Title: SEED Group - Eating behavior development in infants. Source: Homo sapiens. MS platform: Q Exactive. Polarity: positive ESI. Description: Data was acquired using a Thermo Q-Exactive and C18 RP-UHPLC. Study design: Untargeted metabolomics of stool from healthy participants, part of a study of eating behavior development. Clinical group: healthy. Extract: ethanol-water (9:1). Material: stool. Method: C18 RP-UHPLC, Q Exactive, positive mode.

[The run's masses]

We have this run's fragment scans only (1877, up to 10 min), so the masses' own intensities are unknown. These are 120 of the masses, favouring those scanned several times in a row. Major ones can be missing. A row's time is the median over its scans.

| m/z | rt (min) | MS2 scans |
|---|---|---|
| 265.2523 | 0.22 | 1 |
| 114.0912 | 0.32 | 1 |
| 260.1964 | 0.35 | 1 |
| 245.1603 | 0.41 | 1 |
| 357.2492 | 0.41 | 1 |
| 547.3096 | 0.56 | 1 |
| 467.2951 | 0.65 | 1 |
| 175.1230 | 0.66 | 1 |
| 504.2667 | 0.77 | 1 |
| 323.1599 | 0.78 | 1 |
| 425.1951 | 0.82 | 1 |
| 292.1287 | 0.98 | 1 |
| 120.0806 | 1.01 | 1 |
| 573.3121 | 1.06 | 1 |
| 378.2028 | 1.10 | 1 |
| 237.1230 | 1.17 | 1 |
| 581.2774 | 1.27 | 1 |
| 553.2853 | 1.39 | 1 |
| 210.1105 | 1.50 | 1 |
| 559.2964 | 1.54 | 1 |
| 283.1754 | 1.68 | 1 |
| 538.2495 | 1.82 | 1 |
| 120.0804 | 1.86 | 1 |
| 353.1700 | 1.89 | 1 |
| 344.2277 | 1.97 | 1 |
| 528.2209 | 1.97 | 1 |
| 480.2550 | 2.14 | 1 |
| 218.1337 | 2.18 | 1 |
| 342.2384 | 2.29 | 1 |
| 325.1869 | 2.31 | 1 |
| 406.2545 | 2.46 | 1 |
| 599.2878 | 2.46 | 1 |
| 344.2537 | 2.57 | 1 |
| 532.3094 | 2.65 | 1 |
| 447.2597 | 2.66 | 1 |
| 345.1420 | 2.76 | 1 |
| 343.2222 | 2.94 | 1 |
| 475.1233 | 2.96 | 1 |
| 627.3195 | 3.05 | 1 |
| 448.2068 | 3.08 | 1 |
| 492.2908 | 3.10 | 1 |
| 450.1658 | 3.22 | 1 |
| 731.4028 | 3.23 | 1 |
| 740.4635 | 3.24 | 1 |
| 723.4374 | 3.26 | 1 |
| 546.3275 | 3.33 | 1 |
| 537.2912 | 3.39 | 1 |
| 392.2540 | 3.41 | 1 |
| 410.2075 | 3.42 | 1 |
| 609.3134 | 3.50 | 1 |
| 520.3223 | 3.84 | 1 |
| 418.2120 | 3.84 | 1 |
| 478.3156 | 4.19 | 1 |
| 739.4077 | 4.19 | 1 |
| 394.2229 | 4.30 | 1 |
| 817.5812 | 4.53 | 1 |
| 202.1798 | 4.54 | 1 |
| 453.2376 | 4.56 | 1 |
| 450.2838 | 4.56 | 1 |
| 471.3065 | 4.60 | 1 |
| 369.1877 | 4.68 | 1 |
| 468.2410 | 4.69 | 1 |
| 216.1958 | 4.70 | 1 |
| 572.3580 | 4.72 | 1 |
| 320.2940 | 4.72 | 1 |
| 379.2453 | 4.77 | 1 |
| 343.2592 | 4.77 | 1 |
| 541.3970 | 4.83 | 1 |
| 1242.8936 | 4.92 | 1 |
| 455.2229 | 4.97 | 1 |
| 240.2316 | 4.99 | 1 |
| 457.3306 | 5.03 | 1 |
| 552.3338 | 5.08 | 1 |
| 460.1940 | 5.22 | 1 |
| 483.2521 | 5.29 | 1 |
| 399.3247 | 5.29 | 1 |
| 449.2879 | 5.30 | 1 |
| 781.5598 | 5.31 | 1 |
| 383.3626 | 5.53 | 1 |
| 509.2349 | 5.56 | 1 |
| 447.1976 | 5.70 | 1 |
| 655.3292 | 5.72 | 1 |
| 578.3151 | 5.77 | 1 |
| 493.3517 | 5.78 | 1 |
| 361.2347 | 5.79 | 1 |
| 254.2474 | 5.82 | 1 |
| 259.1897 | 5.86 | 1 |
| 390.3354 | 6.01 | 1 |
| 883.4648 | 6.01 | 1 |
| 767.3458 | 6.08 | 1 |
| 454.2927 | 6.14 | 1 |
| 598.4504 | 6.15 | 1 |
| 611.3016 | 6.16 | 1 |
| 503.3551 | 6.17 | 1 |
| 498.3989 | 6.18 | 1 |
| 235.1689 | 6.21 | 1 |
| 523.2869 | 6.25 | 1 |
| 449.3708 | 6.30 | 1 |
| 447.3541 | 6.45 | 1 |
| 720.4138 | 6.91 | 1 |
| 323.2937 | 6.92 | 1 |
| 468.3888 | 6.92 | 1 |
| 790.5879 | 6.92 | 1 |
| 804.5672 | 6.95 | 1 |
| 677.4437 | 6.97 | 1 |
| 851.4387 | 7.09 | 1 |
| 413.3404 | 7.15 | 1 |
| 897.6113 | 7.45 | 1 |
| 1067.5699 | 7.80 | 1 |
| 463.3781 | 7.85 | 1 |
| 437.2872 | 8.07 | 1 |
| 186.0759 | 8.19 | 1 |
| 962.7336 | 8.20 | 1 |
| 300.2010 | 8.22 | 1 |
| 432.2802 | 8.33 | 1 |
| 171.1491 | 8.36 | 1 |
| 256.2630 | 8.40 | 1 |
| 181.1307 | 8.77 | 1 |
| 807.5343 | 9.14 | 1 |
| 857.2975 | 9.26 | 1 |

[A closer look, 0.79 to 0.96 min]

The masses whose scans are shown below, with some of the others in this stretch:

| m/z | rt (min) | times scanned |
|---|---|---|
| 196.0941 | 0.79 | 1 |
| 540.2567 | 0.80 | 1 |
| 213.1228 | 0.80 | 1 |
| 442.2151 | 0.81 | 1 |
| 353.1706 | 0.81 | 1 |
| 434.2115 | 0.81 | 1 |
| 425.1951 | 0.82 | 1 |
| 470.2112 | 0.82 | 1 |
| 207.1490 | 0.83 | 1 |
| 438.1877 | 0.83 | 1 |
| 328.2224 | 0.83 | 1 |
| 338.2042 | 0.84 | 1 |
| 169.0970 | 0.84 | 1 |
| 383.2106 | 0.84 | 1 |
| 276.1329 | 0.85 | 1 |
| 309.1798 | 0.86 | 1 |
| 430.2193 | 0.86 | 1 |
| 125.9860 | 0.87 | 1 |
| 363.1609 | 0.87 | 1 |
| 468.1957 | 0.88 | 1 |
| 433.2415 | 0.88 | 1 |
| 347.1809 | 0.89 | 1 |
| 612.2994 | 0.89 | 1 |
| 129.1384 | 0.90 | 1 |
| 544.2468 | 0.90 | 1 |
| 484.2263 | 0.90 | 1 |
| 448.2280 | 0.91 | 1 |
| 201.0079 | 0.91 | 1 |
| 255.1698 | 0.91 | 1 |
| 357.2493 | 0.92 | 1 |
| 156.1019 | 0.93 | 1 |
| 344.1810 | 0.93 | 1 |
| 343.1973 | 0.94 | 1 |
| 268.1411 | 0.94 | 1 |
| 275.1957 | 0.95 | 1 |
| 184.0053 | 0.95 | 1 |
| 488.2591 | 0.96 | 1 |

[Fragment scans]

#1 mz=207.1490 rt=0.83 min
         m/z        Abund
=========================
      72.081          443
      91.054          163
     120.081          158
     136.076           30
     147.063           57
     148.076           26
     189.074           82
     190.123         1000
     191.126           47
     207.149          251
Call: Composition C12H19N2O+; not identified further. (p = 1.00). Class: Benzene and substituted derivatives.
Peak assignments:
72.081 C4H10N+ (loss of C8H9NO)
91.054 C7H7+ (loss of C5H12N2O)
120.081 C8H10N+ (loss of C4H9NO)
190.123 C12H16NO+ (loss of NH3)
207.149 precursor

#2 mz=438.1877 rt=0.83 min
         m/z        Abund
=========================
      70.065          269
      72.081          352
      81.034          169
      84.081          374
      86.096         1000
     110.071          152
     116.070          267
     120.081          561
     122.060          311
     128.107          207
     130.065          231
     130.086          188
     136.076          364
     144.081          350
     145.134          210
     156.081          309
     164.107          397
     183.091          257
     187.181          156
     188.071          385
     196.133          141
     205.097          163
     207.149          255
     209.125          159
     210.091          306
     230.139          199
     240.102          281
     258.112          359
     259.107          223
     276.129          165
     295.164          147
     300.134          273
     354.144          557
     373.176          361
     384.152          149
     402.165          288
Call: Best ion formula, uncertain: C20H28N3O8+. This scan alone may not settle the call. (p = 0.54).
Peak assignments:
70.065 C4H8N+
72.081 C4H10N+
81.034 C5H5O+
84.081 C5H10N+
86.096 C5H12N+
110.071 C5H8N3+
116.070 C5H10NO2+
120.081 C8H10N+
122.060 C7H8NO+
128.107 C7H14NO+
130.065 C9H8N+
130.086 C6H12NO2+
136.076 C8H10NO+
144.081 C10H10N+
145.134 C7H17N2O+
156.081 C11H10N+
164.107 C10H14NO+
183.091 C12H11N2+
187.181 C10H23N2O+
188.071 C11H10NO2+
196.133 C11H18NO2+
205.097 C11H13N2O2+
207.149 C12H19N2O+
210.091 C14H12NO+
230.139 C11H20NO4+
240.102 C15H14NO2+ (loss of C5H14N2O6)
258.112 C15H16NO3+ (loss of C5H12N2O5)
259.107 C14H15N2O3+ (loss of C6H13NO5)
295.164 C15H23N2O4+ (loss of C5H5NO4)
300.134 C16H18N3O3+ (loss of C4H10O5)
354.144 C19H20N3O4+
384.152 C17H24N2O8+•
402.165 C20H24N3O6+ (loss of 2 H2O)

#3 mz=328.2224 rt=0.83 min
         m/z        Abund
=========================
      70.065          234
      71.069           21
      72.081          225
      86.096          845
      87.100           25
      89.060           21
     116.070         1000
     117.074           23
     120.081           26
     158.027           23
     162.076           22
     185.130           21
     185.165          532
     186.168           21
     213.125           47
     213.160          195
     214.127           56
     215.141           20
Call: Ion C16H30N3O4+, likely [M+H]+ of C16H29N3O4; structure open. (p = 0.99).
Candidates for C16H29N3O4 [M+H]+, with the chance of each:
0.10 Ile-Val-Pro, CCC(C)C(N)C(=O)NC(C(=O)N1CCCC1C(=O)O)C(C)C
0.08 Val-Ile-Pro, CCC(C)C(NC(=O)C(N)C(C)C)C(=O)N1CCCC1C(=O)O
0.06 Leu-Val-Pro, CC(C)CC(N)C(=O)NC(C(=O)N1CCCC1C(=O)O)C(C)C
0.04 Val-Leu-Pro, CC(C)CC(NC(=O)C(N)C(C)C)C(=O)N1CCCC1C(=O)O
0.72 other
Peak assignments:
70.065 C4H8N+
72.081 C4H10N+
86.096 C5H12N+
116.070 C5H10NO2+
185.165 C10H21N2O+ (loss of C6H9NO3)
213.160 C11H21N2O2+ (loss of C5H9NO2)

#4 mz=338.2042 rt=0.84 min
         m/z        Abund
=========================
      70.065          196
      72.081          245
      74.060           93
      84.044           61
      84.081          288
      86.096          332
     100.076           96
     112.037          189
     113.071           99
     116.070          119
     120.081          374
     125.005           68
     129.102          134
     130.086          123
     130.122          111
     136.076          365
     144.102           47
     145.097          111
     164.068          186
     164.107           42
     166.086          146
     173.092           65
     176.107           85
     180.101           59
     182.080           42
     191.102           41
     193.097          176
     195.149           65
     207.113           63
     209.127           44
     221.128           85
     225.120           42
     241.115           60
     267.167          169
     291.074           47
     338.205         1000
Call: Best ion formula, uncertain: C15H29N3NaO4+. (p = 0.69).
Peak assignments:
70.065 C4H8N+
72.081 C4H10N+
74.060 C3H8NO+
84.044 C4H6NO+
84.081 C5H10N+
86.096 C5H12N+
100.076 C5H10NO+
112.037 C3H7NNaO2+
113.071 C5H9N2O+
116.070 C5H10NO2+
120.081 C8H10N+
129.102 C6H13N2O+
130.086 C6H12NO2+
130.122 C7H16NO+
136.076 C8H10NO+
144.102 C7H14NO2+ (loss of C8H15N2NaO2)
145.097 C6H13N2O2+ (loss of C9H16NNaO2)
164.068 C7H11NNaO2+ (loss of C8H18N2O2)
164.107 C10H14NO+
166.086 C9H12NO2+
173.092 C7H13N2O3+ (loss of C8H16NNaO)
176.107 C11H14NO+
180.101 C10H14NO2+
182.080 C9H12NO3+
191.102 C7H15N2O4+ (loss of C8H14NNa)
195.149 C11H19N2O+ (loss of C4H10NNaO3)
209.127 C11H17N2O2+
221.128 C12H17N2O2+
225.120 C9H18N2NaO3+ (loss of C6H11NO)
241.115 C9H18N2NaO4+ (loss of C6H11N)
267.167 C12H24N2NaO3+ (loss of C3H5NO)
338.205 precursor

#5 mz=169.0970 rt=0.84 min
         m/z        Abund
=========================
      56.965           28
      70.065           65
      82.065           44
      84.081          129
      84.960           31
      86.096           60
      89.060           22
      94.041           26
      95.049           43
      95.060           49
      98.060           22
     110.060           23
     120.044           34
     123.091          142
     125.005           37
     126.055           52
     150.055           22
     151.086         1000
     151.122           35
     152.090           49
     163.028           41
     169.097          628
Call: Ion C8H13N2O2+, likely [M+H]+ of C8H12N2O2; structure open. (p = 0.82).
Peak assignments:
70.065 C4H8N+ (loss of C4H5NO2)
82.065 C5H8N+ (loss of C3H5NO2)
84.081 C5H10N+ (loss of C3H3NO2)
86.096 C5H12N+ (loss of C3HNO2)
95.049 C6H7O+ (loss of C2H6N2O)
95.060 C5H7N2+ (loss of C3H6O2)
123.091 C7H11N2+ (loss of CH2O2)
126.055 C6H8NO2+ (loss of C2H5N)
151.086 C8H11N2O+ (loss of H2O)
169.097 precursor

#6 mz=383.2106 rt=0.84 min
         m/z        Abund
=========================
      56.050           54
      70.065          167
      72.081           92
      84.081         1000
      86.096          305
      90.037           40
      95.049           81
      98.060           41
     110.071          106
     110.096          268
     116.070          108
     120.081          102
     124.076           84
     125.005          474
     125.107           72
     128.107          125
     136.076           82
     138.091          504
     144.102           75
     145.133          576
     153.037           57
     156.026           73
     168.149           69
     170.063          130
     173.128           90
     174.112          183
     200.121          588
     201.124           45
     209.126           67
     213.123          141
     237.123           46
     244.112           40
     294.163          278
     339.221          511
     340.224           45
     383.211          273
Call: Ion C18H31N4O3S+, likely [M+H]+ of C18H30N4O3S; structure open. (p = 0.89).
Peak assignments:
56.050 C3H6N+
70.065 C4H8N+
72.081 C4H10N+
84.081 C5H10N+
86.096 C5H12N+
90.037 C3H8NS+
95.049 C6H7O+
98.060 C5H8NO+
110.071 C5H8N3+
110.096 C7H12N+
116.070 C5H10NO2+
120.081 C8H10N+
124.076 C7H10NO+
125.005 C6H5OS+
125.107 C7H13N2+
128.107 C7H14NO+
136.076 C8H10NO+
138.091 C8H12NO+
144.102 C7H14NO2+
145.133 C7H17N2O+
153.037 C8H9OS+
168.149 C9H18N3+
170.063 C8H12NOS+
173.128 C8H17N2O2+
174.112 C8H16NO3+
200.121 C9H18N3S+ (loss of C9H13NO3)
213.123 C10H17N2O3+ (loss of C8H14N2S)
237.123 C12H17N2O3+ (loss of C6H14N2S)
244.112 C10H18N3O2S+ (loss of C8H13NO)
294.163 C15H24N3OS+ (loss of C3H7NO2)
339.221 C17H31N4OS+ (loss of CO2)
383.211 precursor

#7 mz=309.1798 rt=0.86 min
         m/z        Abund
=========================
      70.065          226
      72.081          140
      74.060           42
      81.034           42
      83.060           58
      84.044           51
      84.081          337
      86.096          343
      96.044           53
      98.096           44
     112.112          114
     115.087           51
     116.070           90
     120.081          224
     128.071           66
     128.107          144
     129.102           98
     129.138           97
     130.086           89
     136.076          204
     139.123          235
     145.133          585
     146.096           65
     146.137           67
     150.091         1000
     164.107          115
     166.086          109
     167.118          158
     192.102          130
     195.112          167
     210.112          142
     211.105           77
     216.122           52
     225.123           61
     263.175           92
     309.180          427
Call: Ion C16H25N2O4+, likely [M+H]+ of C16H24N2O4; structure open. (p = 0.91). Class: Carboxylic acids and derivatives.
Candidates for C16H24N2O4 [M+H]+, with the chance of each:
0.09 CC(=O)NCCCCCNC(Cc1ccc(O)cc1)C(=O)O
0.06 Bestatin, CC(C)CC(NC(=O)C(O)C(N)Cc1ccccc1)C(=O)O
0.85 other
Peak assignments:
70.065 C4H8N+
72.081 C4H10N+
74.060 C3H8NO+
81.034 C5H5O+
83.060 C4H7N2+
84.044 C4H6NO+
84.081 C5H10N+
86.096 C5H12N+
96.044 C5H6NO+
98.096 C6H12N+
112.112 C7H14N+ (loss of C9H11NO4)
115.087 C5H11N2O+ (loss of C11H14O3)
116.070 C5H10NO2+ (loss of C11H15NO2)
120.081 C8H10N+ (loss of C8H15NO4)
128.071 C6H10NO2+ (loss of C10H15NO2)
128.107 C7H14NO+ (loss of C9H11NO3)
129.102 C6H13N2O+ (loss of C10H12O3)
129.138 C7H17N2+ (loss of C9H8O4)
130.086 C6H12NO2+ (loss of C10H13NO2)
136.076 C8H10NO+ (loss of C8H15NO3)
139.123 C8H15N2+ (loss of C8H10O4)
145.133 C7H17N2O+ (loss of C9H8O3)
146.096 C10H12N+ (loss of C6H13NO4)
150.091 C9H12NO+ (loss of C7H13NO3)
164.107 C10H14NO+ (loss of C6H11NO3)
166.086 C9H12NO2+ (loss of C7H13NO2)
167.118 C9H15N2O+ (loss of C7H10O3)
192.102 C11H14NO2+ (loss of C5H11NO2)
195.112 C10H15N2O2+ (loss of C6H10O2)
210.112 C11H16NO3+ (loss of C5H9NO)
216.122 C10H18NO4+ (loss of C6H7N)
225.123 C11H17N2O3+ (loss of C5H8O)
263.175 C15H23N2O2+ (loss of CH2O2)
309.180 precursor

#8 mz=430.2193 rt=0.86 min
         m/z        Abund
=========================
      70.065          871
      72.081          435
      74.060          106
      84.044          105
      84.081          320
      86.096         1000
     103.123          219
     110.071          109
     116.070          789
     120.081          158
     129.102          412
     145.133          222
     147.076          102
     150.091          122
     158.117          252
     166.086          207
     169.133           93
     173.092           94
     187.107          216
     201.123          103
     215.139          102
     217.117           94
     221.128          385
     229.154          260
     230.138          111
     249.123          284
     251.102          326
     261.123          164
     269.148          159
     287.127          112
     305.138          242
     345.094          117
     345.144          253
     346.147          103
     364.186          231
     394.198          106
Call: Best ion formula, uncertain: C19H32N3O8+. Another ion of the same compound would help confirm this. (p = 0.52).
Peak assignments:
70.065 C4H8N+
72.081 C4H10N+
74.060 C3H8NO+
84.044 C4H6NO+
84.081 C5H10N+
86.096 C5H12N+
103.123 C5H15N2+
110.071 C5H8N3+
116.070 C5H10NO2+
120.081 C8H10N+
129.102 C6H13N2O+
145.133 C7H17N2O+
147.076 C5H11N2O3+
150.091 C9H12NO+
158.117 C8H16NO2+
166.086 C9H12NO2+
169.133 C9H17N2O+
173.092 C7H13N2O3+
187.107 C8H15N2O3+
201.123 C9H17N2O3+
215.139 C10H19N2O3+
221.128 C12H17N2O2+
229.154 C11H21N2O3+
230.138 C11H20NO4+
249.123 C13H17N2O3+ (loss of C6H15NO5)
251.102 C12H15N2O4+ (loss of C7H17NO4)
287.127 C17H19O4+
305.138 C17H21O5+
345.144 C18H21N2O5+
364.186 C18H26N3O5+
394.198 C19H28N3O6+ (loss of 2 H2O)

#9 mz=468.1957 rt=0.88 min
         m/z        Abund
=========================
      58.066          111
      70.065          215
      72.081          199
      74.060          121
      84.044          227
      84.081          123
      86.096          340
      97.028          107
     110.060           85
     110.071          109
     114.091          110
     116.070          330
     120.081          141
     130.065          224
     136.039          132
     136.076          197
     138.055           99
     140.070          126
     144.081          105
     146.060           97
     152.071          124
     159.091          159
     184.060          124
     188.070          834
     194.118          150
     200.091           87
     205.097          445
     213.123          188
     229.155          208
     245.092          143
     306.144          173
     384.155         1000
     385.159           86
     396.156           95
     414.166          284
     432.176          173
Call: Ion C21H30N3O9+, likely [M+H]+ of C21H29N3O9; structure open. (p = 0.97). Class: Carboxylic acids and derivatives.
Candidates for C21H29N3O9 [M+H]+, with the chance of each:
0.15 CC(O)C(NCC(=O)C(O)C(O)C(O)CO)C(=O)NC(Cc1c[nH]c2ccccc12)C(=O)O (in silico)
0.85 other
Peak assignments:
58.066 C3H8N+
70.065 C4H8N+
72.081 C4H10N+
74.060 C3H8NO+
84.044 C4H6NO+
84.081 C5H10N+
86.096 C5H12N+
97.028 C5H5O2+
110.060 C6H8NO+
110.071 C5H8N3+
114.091 C6H12NO+
116.070 C5H10NO2+
120.081 C8H10N+
130.065 C9H8N+
136.039 C7H6NO2+
136.076 C8H10NO+
138.055 C7H8NO2+
140.070 C7H10NO2+
144.081 C10H10N+
146.060 C9H8NO+
152.071 C8H10NO2+
159.091 C10H11N2+
184.060 C8H10NO4+
188.070 C11H10NO2+
194.118 C11H16NO2+
200.091 C9H14NO4+
205.097 C11H13N2O2+
213.123 C10H17N2O3+
229.155 C11H21N2O3+
245.092 C13H13N2O3+
306.144 C15H20N3O4+ (loss of C6H10O5)
384.155 C20H22N3O5+
396.156 C21H22N3O5+
414.166 C21H24N3O6+ (loss of 3 H2O)
432.176 C21H26N3O7+ (loss of 2 H2O)

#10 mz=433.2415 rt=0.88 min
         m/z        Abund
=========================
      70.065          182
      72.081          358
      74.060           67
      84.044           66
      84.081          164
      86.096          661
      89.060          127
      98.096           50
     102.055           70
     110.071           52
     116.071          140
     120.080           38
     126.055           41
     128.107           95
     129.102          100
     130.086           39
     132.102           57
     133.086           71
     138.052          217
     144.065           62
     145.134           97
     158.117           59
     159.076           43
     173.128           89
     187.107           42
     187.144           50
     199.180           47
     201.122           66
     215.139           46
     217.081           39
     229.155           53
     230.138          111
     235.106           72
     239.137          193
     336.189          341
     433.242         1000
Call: Ion C20H34N4NaO5+, likely [M+Na]+ of C20H34N4O5; structure open. (p = 0.87). Class: Polypeptides.
Candidates for C20H34N4O5 [M+Na]+, with the chance of each:
0.33 CC(C)C(N)C(=O)NC(C(=O)N1CCCC1C(=O)N1CCCC1C(=O)O)C(C)C
0.67 other
Peak assignments:
70.065 C4H8N+
72.081 C4H10N+
74.060 C3H8NO+
84.044 C4H6NO+
84.081 C5H10N+
86.096 C5H12N+
98.096 C6H12N+
102.055 C4H8NO2+
110.071 C5H8N3+
116.071 C5H10NO2+
120.080 C8H10N+
126.055 C6H8NO2+
128.107 C7H14NO+
129.102 C6H13N2O+
130.086 C6H12NO2+
132.102 C6H14NO2+
138.052 C5H9NNaO2+
144.065 C6H10NO3+
145.134 C7H17N2O+
158.117 C8H16NO2+
159.076 C6H11N2O3+
173.128 C8H17N2O2+
187.107 C8H15N2O3+
187.144 C9H19N2O2+
199.180 C11H23N2O+
201.122 C9H17N2O3+
217.081 C8H13N2O5+
230.138 C11H20NO4+
235.106 C10H16N2NaO3+ (loss of C10H18N2O2)
239.137 C10H20N2NaO3+ (loss of C10H14N2O2)
336.189 C15H27N3NaO4+ (loss of C5H7NO)
433.242 precursor

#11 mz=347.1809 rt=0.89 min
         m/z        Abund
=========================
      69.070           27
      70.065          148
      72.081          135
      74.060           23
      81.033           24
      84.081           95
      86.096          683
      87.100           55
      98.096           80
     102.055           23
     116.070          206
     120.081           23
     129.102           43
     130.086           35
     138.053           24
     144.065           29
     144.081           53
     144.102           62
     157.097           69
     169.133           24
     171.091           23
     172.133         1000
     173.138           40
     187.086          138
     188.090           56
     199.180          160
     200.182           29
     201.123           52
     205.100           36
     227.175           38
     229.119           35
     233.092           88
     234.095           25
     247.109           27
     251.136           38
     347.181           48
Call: Best ion formula, uncertain: C15H27N2O7+. Another ion of the same compound would help confirm this. (p = 0.90).
Peak assignments:
70.065 C4H8N+
72.081 C4H10N+
84.081 C5H10N+
86.096 C5H12N+
98.096 C6H12N+
116.070 C5H10NO2+
129.102 C6H13N2O+
144.081 C10H10N+
144.102 C7H14NO2+
157.097 C7H13N2O2+ (loss of C8H14O5)
172.133 C9H18NO2+ (loss of C6H9NO5)
187.086 C11H11N2O+
199.180 C11H23N2O+ (loss of C4H4O6)
201.123 C9H17N2O3+ (loss of C6H10O4)
233.092 C12H13N2O3+
347.181 precursor

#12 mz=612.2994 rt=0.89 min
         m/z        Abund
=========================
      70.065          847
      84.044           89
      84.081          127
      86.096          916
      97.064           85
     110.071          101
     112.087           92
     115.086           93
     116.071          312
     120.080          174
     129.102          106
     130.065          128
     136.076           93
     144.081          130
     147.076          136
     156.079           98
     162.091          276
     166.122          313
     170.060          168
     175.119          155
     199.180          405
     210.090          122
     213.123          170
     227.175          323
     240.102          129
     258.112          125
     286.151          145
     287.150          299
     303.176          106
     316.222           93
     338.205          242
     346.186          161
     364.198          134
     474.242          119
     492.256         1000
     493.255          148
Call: Fragments with one fitting formula: 147.076 C5H11N2O3+, 144.081 C10H10N+, 136.076 C8H10NO+, 130.065 C9H8N+, 120.080 C8H10N+, 116.071 C5H10NO2+, 115.086 C5H11N2O+, 112.087 C5H10N3+, 110.071 C5H8N3+, 86.096 C5H12N+, 84.081 C5H10N+, 84.044 C4H6NO+, 70.065 C4H8N+. Possible markers: 120.080 (phenylalanine immonium), 86.096 (leucine or isoleucine immonium), 70.065 (proline immonium).

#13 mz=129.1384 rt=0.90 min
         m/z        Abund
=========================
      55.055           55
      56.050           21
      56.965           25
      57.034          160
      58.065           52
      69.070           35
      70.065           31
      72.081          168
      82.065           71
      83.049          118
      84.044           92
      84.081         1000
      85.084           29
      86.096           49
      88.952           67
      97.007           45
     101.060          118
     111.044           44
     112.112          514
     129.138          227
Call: Composition C7H17N2+; not identified further. (p = 1.00). Class: Organonitrogen compounds.
Candidates for C7H16N2 [M+H]+, with the chance of each:
0.38 3-pyrrolidin-1-ylpropan-1-amine, NCCCN1CCCC1
0.62 other
Peak assignments:
55.055 C4H7+ (loss of C3H10N2)
58.065 C3H8N+ (loss of C4H9N)
72.081 C4H10N+ (loss of C3H7N)
84.081 C5H10N+ (loss of C2H7N)
86.096 C5H12N+ (loss of C2H5N)
112.112 C7H14N+ (loss of NH3)
129.138 precursor

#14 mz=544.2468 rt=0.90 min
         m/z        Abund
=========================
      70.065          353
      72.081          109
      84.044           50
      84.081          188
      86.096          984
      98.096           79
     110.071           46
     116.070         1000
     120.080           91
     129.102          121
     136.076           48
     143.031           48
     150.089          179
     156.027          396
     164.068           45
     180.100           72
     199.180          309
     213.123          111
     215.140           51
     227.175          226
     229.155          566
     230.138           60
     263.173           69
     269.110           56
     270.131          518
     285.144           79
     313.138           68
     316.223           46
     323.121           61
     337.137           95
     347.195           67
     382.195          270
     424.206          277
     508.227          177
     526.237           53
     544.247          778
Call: Losses from the precursor: 2 H2O to 508.227, C6H10O5 to 382.195. Fragments with one fitting formula: 120.080 C8H10N+, 116.070 C5H10NO2+, 98.096 C6H12N+, 86.096 C5H12N+, 84.081 C5H10N+, 72.081 C4H10N+, 70.065 C4H8N+. Possible markers: 86.096 (leucine or isoleucine immonium), 84.081 (lysine or pipecolate immonium), 70.065 (proline immonium). Tentative formulas, best first: C24H38N3O11+, score 0.15.

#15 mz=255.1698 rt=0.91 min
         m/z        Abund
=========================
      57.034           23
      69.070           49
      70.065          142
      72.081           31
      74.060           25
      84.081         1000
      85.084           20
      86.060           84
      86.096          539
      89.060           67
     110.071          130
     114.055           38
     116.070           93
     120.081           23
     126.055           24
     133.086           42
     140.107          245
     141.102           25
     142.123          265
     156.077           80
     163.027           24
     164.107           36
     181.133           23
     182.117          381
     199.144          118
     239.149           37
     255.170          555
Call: Best ion formula, uncertain: C13H23N2O3+. (p = 0.70).
Peak assignments:
69.070 C5H9+ (loss of C8H14N2O3)
70.065 C4H8N+ (loss of C9H15NO3)
84.081 C5H10N+ (loss of C8H13NO3)
86.060 C4H8NO+ (loss of C9H15NO2)
86.096 C5H12N+ (loss of C8H11NO3)
116.070 C5H10NO2+ (loss of C8H13NO)
140.107 C8H14NO+ (loss of C5H9NO2)
142.123 C8H16NO+ (loss of C5H7NO2)
182.117 C10H16NO2+ (loss of C3H7NO)
199.144 C10H19N2O2+ (loss of C3H4O)
255.170 precursor

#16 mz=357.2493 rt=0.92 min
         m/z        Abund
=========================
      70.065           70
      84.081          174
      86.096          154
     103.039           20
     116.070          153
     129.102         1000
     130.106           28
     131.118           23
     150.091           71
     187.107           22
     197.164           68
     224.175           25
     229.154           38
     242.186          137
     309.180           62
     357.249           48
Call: [M+H]+ of C17H32N4O4; a weak lead is Lys-Leu-Pro, CC(C)CC(NC(=O)C(N)CCCCN)C(=O)N1CCCC1C(=O)O or something close to it. (p = 0.51).
Candidates for C17H32N4O4 [M+H]+, with the chance of each:
0.11 Lys-Leu-Pro, CC(C)CC(NC(=O)C(N)CCCCN)C(=O)N1CCCC1C(=O)O
0.11 Lys-Ile-Pro, CCC(C)C(NC(=O)C(N)CCCCN)C(=O)N1CCCC1C(=O)O
0.78 other
Peak assignments:
70.065 C4H8N+
84.081 C5H10N+
86.096 C5H12N+
116.070 C5H10NO2+
129.102 C6H13N2O+
150.091 C9H12NO+
197.164 C11H21N2O+ (loss of C6H12N2O3)
242.186 C12H24N3O2+ (loss of C5H9NO2)
357.249 precursor

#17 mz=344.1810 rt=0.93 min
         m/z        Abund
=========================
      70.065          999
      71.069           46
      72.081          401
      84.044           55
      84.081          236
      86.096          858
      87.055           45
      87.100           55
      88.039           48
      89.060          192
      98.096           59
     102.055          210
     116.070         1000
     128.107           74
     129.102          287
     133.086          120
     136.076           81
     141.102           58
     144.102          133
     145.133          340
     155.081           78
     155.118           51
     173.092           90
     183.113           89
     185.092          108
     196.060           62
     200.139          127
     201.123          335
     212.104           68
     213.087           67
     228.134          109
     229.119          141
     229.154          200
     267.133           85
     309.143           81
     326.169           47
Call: Ion C15H26N3O6+, likely [M+H]+ of C15H25N3O6; structure open. (p = 0.94).
Peak assignments:
70.065 C4H8N+
72.081 C4H10N+
84.044 C4H6NO+
84.081 C5H10N+
86.096 C5H12N+
87.055 C3H7N2O+
88.039 C3H6NO2+
89.060 C4H9O2+
98.096 C6H12N+
102.055 C4H8NO2+
116.070 C5H10NO2+
128.107 C7H14NO+
129.102 C6H13N2O+
133.086 C6H13O3+
136.076 C8H10NO+
141.102 C7H13N2O+
144.102 C7H14NO2+
145.133 C7H17N2O+ (loss of C8H9NO5)
155.081 C7H11N2O2+ (loss of C8H15NO4)
155.118 C8H15N2O+ (loss of C7H11NO5)
173.092 C7H13N2O3+ (loss of C8H13NO3)
183.113 C9H15N2O2+ (loss of C6H11NO4)
185.092 C8H13N2O3+ (loss of C7H13NO3)
196.060 C9H10NO4+ (loss of C6H16N2O2)
200.139 C9H18N3O2+ (loss of C6H8O4)
201.123 C9H17N2O3+ (loss of C6H9NO3)
213.087 C9H13N2O4+ (loss of C6H13NO2)
228.134 C10H18N3O3+ (loss of C5H8O3)
229.119 C10H17N2O4+ (loss of C5H9NO2)
229.154 C11H21N2O3+ (loss of C4H5NO3)
267.133 C13H19N2O4+ (loss of C2H7NO2)
309.143 C15H21N2O5+ (loss of H2O + NH3)

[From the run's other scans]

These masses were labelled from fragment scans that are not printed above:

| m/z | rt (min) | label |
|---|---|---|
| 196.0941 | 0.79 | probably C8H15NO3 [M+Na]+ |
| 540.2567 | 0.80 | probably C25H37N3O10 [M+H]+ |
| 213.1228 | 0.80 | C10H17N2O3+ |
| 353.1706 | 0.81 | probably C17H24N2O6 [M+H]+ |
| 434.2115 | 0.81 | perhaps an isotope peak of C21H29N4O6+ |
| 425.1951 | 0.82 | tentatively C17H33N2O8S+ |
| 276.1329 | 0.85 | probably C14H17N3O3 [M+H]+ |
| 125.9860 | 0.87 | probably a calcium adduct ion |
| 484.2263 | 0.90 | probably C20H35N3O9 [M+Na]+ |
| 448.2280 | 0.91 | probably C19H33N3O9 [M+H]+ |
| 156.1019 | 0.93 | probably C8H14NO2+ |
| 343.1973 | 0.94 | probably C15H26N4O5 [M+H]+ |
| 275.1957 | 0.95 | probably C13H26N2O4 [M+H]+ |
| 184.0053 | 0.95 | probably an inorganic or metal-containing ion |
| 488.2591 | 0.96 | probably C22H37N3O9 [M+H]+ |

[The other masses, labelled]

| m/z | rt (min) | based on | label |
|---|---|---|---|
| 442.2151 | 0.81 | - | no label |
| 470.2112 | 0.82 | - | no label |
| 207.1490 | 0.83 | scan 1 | C12H19N2O+ |
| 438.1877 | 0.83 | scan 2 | tentatively C20H28N3O8+ |
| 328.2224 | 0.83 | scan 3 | probably C16H29N3O4 [M+H]+ |
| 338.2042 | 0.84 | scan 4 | tentatively C15H29N3NaO4+ |
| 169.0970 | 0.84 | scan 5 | probably C8H12N2O2 [M+H]+ |
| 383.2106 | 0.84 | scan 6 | probably C18H30N4O3S [M+H]+ |
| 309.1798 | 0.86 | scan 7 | probably C16H24N2O4 [M+H]+ |
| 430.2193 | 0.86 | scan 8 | tentatively C19H32N3O8+ |
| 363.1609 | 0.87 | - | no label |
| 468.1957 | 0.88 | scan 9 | probably C21H29N3O9 [M+H]+ |
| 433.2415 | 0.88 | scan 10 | probably C20H34N4O5 [M+Na]+ |
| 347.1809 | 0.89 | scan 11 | tentatively C15H27N2O7+ |
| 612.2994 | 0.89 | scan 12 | no label |
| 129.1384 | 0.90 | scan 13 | C7H17N2+ |
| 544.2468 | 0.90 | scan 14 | no label |
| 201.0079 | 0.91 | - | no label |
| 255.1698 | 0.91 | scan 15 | tentatively C13H23N2O3+ |
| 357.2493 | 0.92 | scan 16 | tentatively Lys-Leu-Pro or an isomer, C17H32N4O4 [M+H]+ |
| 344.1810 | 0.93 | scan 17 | probably C15H25N3O6 [M+H]+ |
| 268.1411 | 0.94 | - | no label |